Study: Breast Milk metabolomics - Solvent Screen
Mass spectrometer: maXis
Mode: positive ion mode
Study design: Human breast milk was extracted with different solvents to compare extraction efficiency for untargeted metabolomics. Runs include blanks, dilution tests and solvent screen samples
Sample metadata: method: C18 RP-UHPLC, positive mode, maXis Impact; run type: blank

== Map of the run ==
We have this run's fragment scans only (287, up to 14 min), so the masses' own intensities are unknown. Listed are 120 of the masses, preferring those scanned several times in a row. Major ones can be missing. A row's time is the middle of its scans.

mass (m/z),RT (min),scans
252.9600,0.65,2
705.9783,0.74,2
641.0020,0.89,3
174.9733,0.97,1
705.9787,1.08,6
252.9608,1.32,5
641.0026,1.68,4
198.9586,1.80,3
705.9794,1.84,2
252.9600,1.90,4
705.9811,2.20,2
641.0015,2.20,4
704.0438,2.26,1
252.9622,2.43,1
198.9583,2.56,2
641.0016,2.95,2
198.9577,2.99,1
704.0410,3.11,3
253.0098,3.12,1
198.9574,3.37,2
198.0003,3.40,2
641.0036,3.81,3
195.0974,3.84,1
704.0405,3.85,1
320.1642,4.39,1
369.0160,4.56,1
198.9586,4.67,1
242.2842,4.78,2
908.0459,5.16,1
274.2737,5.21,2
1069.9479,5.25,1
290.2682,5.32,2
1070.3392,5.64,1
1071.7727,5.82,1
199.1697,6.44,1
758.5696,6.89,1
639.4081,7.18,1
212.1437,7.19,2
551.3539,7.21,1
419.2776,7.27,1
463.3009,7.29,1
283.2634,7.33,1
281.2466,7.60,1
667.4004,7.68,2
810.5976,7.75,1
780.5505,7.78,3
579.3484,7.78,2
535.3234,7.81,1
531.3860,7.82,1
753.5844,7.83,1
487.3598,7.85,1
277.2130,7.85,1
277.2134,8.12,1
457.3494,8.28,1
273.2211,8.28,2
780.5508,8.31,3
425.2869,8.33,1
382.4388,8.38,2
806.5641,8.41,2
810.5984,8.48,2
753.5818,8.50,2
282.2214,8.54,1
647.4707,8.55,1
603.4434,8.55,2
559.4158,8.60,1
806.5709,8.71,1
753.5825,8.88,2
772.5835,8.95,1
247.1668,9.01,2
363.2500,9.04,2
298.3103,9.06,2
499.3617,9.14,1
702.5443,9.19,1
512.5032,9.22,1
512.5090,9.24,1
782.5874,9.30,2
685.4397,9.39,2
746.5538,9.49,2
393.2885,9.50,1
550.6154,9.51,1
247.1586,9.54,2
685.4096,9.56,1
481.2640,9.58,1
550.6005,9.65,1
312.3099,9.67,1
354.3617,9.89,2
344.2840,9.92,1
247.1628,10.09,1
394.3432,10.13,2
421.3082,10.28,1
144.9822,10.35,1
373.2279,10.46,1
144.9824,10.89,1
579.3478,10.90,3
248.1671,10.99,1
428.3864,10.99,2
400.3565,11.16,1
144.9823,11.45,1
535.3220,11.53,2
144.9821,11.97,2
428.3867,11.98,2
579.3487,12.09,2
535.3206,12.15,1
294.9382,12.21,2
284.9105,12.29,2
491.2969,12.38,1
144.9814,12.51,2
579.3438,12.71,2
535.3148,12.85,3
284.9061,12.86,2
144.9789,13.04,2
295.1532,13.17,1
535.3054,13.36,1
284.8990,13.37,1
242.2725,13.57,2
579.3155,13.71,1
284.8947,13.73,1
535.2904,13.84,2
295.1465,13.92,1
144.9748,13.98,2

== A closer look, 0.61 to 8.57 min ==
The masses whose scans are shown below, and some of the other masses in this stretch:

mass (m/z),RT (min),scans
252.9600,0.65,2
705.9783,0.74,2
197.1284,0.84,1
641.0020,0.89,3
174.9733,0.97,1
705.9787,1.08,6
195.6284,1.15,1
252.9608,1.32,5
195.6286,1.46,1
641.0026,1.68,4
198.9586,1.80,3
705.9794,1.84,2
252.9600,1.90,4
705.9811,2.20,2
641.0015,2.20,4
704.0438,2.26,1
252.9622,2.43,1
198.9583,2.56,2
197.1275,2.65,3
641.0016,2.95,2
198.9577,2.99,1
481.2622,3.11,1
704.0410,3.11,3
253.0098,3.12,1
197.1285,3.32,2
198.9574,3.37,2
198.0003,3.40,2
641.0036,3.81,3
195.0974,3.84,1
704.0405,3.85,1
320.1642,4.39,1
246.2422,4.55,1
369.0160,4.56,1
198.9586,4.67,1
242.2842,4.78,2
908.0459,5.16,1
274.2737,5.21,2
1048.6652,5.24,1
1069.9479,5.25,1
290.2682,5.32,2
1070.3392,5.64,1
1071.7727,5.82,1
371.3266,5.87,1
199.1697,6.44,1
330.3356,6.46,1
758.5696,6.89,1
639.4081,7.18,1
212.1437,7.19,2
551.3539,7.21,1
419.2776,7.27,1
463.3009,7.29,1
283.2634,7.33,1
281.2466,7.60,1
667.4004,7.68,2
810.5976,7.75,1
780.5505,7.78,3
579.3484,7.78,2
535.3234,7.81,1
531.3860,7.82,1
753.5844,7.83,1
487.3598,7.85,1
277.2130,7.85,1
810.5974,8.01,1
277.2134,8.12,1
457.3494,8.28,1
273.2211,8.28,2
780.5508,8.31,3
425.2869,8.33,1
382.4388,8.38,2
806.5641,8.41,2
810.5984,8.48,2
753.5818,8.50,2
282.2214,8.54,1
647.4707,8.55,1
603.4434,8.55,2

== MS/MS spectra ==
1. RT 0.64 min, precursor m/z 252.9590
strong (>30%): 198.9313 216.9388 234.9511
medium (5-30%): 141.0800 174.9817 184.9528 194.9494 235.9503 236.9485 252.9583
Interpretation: Neutral losses: 2 H2O to 216.9388.

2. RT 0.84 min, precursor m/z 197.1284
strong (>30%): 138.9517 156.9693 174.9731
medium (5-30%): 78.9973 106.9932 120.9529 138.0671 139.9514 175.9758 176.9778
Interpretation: Unknown.

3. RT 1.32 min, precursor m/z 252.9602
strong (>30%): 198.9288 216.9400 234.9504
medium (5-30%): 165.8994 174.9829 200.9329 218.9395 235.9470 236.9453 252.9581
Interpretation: Reads as inorganic or metal-containing ion.

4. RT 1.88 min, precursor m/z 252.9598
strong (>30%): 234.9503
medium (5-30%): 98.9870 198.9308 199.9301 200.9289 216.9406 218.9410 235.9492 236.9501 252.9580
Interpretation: Reads as inorganic or metal-containing ion. This scan alone may not settle the call.

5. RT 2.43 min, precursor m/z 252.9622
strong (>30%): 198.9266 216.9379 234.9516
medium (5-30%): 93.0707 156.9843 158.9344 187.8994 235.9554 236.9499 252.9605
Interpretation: Neutral losses: H2O to 234.9516.

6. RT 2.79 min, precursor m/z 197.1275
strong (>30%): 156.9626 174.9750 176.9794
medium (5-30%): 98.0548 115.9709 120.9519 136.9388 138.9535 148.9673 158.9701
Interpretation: No annotation.

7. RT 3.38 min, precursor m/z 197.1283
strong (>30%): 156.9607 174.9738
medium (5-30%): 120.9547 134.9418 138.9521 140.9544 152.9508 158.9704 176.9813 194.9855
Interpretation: Unknown.

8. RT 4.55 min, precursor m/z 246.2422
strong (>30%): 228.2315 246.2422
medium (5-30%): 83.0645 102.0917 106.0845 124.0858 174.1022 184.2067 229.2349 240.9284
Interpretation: Tentative composition C14H32NO2+.

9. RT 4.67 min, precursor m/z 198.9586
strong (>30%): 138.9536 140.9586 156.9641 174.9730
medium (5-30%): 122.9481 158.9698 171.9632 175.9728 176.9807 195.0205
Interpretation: No confident match or formula.

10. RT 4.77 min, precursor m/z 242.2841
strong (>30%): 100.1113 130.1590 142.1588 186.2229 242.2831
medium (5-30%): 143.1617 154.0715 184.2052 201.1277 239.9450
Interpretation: The ion is C16H36N+. This scan alone may not settle the call.
Peak assignments:
  242.2831 = precursor
  186.2229 = C12H28N+ (loss of C4H8)
  184.2052 = C12H26N+ (loss of C4H10)
  142.1588 = C9H20N+
  130.1590 = C8H20N+
  100.1113 = C6H14N+

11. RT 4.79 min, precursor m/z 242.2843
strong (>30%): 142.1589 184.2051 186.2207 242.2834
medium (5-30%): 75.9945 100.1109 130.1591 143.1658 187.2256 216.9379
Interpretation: [M]+ of C16H36N: Tetrabutylammonium, CCCC[N+](CCCC)(CCCC)CCCC, or an isomer much like it.
Candidates for C16H36N [M]+, with the chance of each:
  Tetrabutylammonium, CCCC[N+](CCCC)(CCCC)CCCC (0.46)
  not listed (0.54)
Peak assignments:
  242.2834 = precursor
  186.2207 = C12H28N+ (loss of C4H8)
  184.2051 = C12H26N+ (loss of C4H10)
  142.1589 = C9H20N+
  130.1591 = C8H20N+
  100.1109 = C6H14N+

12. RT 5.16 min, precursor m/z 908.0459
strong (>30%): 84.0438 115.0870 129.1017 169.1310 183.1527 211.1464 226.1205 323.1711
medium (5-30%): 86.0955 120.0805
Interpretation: No confident match or formula.

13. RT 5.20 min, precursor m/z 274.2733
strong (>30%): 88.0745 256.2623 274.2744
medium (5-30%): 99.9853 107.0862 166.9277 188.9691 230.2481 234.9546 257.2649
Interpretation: Tentative composition C16H36NO2+.

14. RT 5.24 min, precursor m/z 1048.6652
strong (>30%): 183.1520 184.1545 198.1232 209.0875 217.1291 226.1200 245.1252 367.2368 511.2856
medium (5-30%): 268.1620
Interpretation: Unassigned.

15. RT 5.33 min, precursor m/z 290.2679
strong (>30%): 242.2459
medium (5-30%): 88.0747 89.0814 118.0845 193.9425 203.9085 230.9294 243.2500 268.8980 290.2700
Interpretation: Tentative composition C16H36NO3+. Some main peaks are unassigned, so the spectrum may be mixed.

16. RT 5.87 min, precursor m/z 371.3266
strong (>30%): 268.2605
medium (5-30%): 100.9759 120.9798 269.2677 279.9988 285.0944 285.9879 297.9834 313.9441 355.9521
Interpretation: Tentative composition C21H43N2O3+. Some main peaks are unassigned, so the spectrum may be mixed.

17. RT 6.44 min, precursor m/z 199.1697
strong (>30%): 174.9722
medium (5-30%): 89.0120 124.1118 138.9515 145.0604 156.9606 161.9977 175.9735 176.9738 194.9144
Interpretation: Tentative composition C12H23O2+. Some main peaks are unassigned, so the spectrum may be mixed.

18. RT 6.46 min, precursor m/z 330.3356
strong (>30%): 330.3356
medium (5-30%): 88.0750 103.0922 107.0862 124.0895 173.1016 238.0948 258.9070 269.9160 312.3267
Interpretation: Tentative composition C20H44NO2+.

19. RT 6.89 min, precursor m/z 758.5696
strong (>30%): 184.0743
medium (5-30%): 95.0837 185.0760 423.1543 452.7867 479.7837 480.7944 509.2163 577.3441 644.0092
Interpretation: [M+H]+ of PC 34:2, C42H80NO8P (rule-based lipid annotation).

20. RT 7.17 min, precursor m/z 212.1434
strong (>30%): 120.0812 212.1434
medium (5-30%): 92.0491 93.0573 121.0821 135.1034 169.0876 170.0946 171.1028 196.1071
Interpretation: Likely formula C15H17N ([M+H]+, ion C15H18N+).
Candidates for C15H17N [M+H]+, with the chance of each:
  N-phenyl-4-propan-2-ylaniline, CC(C)c1ccc(Nc2ccccc2)cc1 (0.15)
  not listed (0.85)
Peak assignments:
  212.1434 = precursor
  170.0946 = C12H12N+ (loss of C3H6)
  120.0812 = C8H10N+ (loss of C7H8)
  92.0491 = C6H6N+

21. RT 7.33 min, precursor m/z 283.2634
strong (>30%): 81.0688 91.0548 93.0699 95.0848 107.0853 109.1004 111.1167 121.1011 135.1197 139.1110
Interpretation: The ion is C18H35O2+.
Peak assignments:
  139.1110 = C9H15O+
  121.1011 = C9H13+
  111.1167 = C8H15+
  109.1004 = C8H13+
  107.0853 = C8H11+
  95.0848 = C7H11+
  93.0699 = C7H9+
  91.0548 = C7H7+
  81.0688 = C6H9+

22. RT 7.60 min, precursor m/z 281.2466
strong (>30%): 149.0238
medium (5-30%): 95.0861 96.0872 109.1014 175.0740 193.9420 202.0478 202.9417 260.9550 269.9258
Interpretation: Tentative composition C18H33O2+. This scan alone may not settle the call. Some main peaks are unassigned, so the spectrum may be mixed.

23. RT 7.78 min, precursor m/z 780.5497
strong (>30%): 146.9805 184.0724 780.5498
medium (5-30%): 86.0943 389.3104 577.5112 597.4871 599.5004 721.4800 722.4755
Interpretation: Likely formula C44H80NO9P ([M+H-H2O]+, ion C44H79NO8P+).
Peak assignments:
  780.5498 = precursor
  722.4755 = C40H69NO8P+ (loss of C4H10)
  721.4800 = C41H70O8P+ (loss of C3H9N)
  599.5004 = C39H67O4+
  184.0724 = C5H15NO4P+

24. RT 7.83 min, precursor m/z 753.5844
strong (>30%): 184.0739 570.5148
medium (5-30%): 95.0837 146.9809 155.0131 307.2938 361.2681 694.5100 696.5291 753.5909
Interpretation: Neutral losses: C3H9N to 694.5100.

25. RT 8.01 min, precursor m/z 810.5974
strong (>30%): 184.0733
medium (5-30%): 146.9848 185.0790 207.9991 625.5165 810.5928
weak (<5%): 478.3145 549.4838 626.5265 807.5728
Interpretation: Likely formula C46H84NO8P ([M+H]+, ion C46H85NO8P+).
Peak assignments:
  810.5928 = precursor
  207.9991 = C5H7NO6P+
  184.0733 = C5H15NO4P+
  146.9848 = C4H4O4P+

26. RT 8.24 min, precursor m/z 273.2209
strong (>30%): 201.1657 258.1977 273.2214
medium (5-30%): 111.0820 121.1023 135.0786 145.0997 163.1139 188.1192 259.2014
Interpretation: Tentative composition C19H29O+.

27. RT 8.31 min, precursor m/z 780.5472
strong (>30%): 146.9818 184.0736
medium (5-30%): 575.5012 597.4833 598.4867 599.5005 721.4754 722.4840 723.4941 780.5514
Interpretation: Tentative composition C42H80NNaO8P+.
Peak assignments:
  780.5514 = precursor
  723.4941 = C39H73NaO8P+ (loss of C3H7N)
  721.4754 = C39H71NaO8P+ (loss of C3H9N)
  146.9818 = C2H5NaO4P+

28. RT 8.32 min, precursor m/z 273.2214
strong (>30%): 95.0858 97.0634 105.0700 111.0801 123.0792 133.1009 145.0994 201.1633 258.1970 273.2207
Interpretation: The ion is C19H29O+.
Peak assignments:
  273.2207 = precursor
  201.1633 = C15H21+ (loss of C4H8O)
  145.0994 = C11H13+
  133.1009 = C10H13+
  123.0792 = C8H11O+
  111.0801 = C7H11O+
  105.0700 = C8H9+
  97.0634 = C6H9O+
  95.0858 = C7H11+

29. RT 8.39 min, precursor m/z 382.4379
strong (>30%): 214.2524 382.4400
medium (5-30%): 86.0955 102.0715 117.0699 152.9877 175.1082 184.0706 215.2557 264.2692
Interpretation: No annotation.

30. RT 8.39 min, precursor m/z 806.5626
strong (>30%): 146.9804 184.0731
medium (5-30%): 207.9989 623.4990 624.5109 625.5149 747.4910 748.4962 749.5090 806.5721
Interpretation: Tentative composition C46H81NO8P+. Likely class: Glycerophospholipids.
Peak assignments:
  806.5721 = precursor
  749.5090 = C43H74O8P+ (loss of C3H7N)
  748.4962 = C42H71NO8P+ (loss of C4H10)
  747.4910 = C43H72O8P+ (loss of C3H9N)
  207.9989 = C5H7NO6P+
  184.0731 = C5H15NO4P+

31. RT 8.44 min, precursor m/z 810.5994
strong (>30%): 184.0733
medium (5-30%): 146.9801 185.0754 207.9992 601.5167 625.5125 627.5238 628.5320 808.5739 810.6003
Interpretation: Likely formula C46H84NO8P ([M+H]+, ion C46H85NO8P+). Likely class: Glycerophospholipids.
Peak assignments:
  810.6003 = precursor
  628.5320 = C40H70NO4+
  601.5167 = C39H69O4+
  207.9992 = C5H7NO6P+
  184.0733 = C5H15NO4P+

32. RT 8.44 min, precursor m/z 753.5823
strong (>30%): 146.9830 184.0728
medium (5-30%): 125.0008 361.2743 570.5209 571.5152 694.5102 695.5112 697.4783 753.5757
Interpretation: Neutral losses: C3H9N to 694.5102.

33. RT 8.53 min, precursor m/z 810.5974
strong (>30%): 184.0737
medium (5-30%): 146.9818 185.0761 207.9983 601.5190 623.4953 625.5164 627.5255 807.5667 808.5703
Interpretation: Probably PC 38:4, C46H84NO8P, as [M+H]+.
Peak assignments:
  623.4953 = C34H72O7P+
  601.5190 = C39H69O4+
  207.9983 = C5H7NO6P+

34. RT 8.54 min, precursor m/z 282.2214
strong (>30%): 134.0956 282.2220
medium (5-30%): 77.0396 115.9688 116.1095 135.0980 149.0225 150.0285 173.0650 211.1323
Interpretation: The ion is C20H28N+. This scan alone may not settle the call.

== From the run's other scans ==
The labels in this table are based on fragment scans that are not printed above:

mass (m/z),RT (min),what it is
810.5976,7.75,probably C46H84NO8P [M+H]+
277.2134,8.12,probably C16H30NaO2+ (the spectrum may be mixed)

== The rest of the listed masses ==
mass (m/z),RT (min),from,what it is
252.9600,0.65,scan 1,unknown
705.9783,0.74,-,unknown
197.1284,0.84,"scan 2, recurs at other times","unknown (perhaps background, or a peak's tail)"
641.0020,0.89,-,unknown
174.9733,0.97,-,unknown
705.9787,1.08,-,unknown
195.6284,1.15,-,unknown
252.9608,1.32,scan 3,probably an inorganic or metal-containing ion
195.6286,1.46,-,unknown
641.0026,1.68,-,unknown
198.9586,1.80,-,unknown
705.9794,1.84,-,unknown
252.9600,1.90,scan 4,probably an inorganic or metal-containing ion
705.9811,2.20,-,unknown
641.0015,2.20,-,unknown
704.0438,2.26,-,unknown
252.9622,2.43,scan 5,unknown
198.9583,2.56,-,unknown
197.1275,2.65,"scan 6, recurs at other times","unknown (perhaps background, or a peak's tail)"
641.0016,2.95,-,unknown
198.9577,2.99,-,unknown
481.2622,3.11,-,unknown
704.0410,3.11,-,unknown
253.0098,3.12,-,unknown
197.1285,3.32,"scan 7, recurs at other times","unknown (perhaps background, or a peak's tail)"
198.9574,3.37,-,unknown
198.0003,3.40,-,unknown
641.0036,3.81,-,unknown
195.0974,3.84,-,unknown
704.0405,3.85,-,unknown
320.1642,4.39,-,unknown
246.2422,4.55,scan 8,tentatively C14H32NO2+
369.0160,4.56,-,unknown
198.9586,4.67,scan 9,unknown
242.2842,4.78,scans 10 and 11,"Tetrabutylammonium or an isomer, C16H36N [M]+, usually a lab contaminant"
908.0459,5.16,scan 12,unknown
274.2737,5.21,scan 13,tentatively C16H36NO2+
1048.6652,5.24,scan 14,unknown
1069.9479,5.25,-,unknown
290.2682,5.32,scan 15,tentatively C16H36NO3+ (the spectrum may be mixed)
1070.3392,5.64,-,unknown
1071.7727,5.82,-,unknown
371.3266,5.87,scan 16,tentatively C21H43N2O3+ (the spectrum may be mixed)
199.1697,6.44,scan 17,tentatively C12H23O2+ (the spectrum may be mixed)
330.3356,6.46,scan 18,tentatively C20H44NO2+
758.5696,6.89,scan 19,"PC 34:2, C42H80NO8P [M+H]+"
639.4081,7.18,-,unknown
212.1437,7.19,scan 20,probably C15H17N [M+H]+
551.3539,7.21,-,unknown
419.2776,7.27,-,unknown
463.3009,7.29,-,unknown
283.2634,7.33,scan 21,C18H35O2+
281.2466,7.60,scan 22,tentatively C18H33O2+ (the spectrum may be mixed)
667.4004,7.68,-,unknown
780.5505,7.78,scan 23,probably C44H80NO9P [M+H-H2O]+
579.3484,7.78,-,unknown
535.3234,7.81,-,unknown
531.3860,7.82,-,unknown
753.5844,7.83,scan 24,unknown
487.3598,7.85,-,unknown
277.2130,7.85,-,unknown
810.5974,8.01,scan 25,probably C46H84NO8P [M+H]+
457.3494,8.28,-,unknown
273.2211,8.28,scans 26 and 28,tentatively C19H29O+
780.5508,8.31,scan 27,tentatively C42H80NNaO8P+
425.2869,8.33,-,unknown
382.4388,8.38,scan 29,unknown
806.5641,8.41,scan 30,tentatively C46H81NO8P+
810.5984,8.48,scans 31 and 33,"likely PC 38:4, C46H84NO8P [M+H]+"
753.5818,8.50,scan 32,unknown
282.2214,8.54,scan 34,probably C20H28N+
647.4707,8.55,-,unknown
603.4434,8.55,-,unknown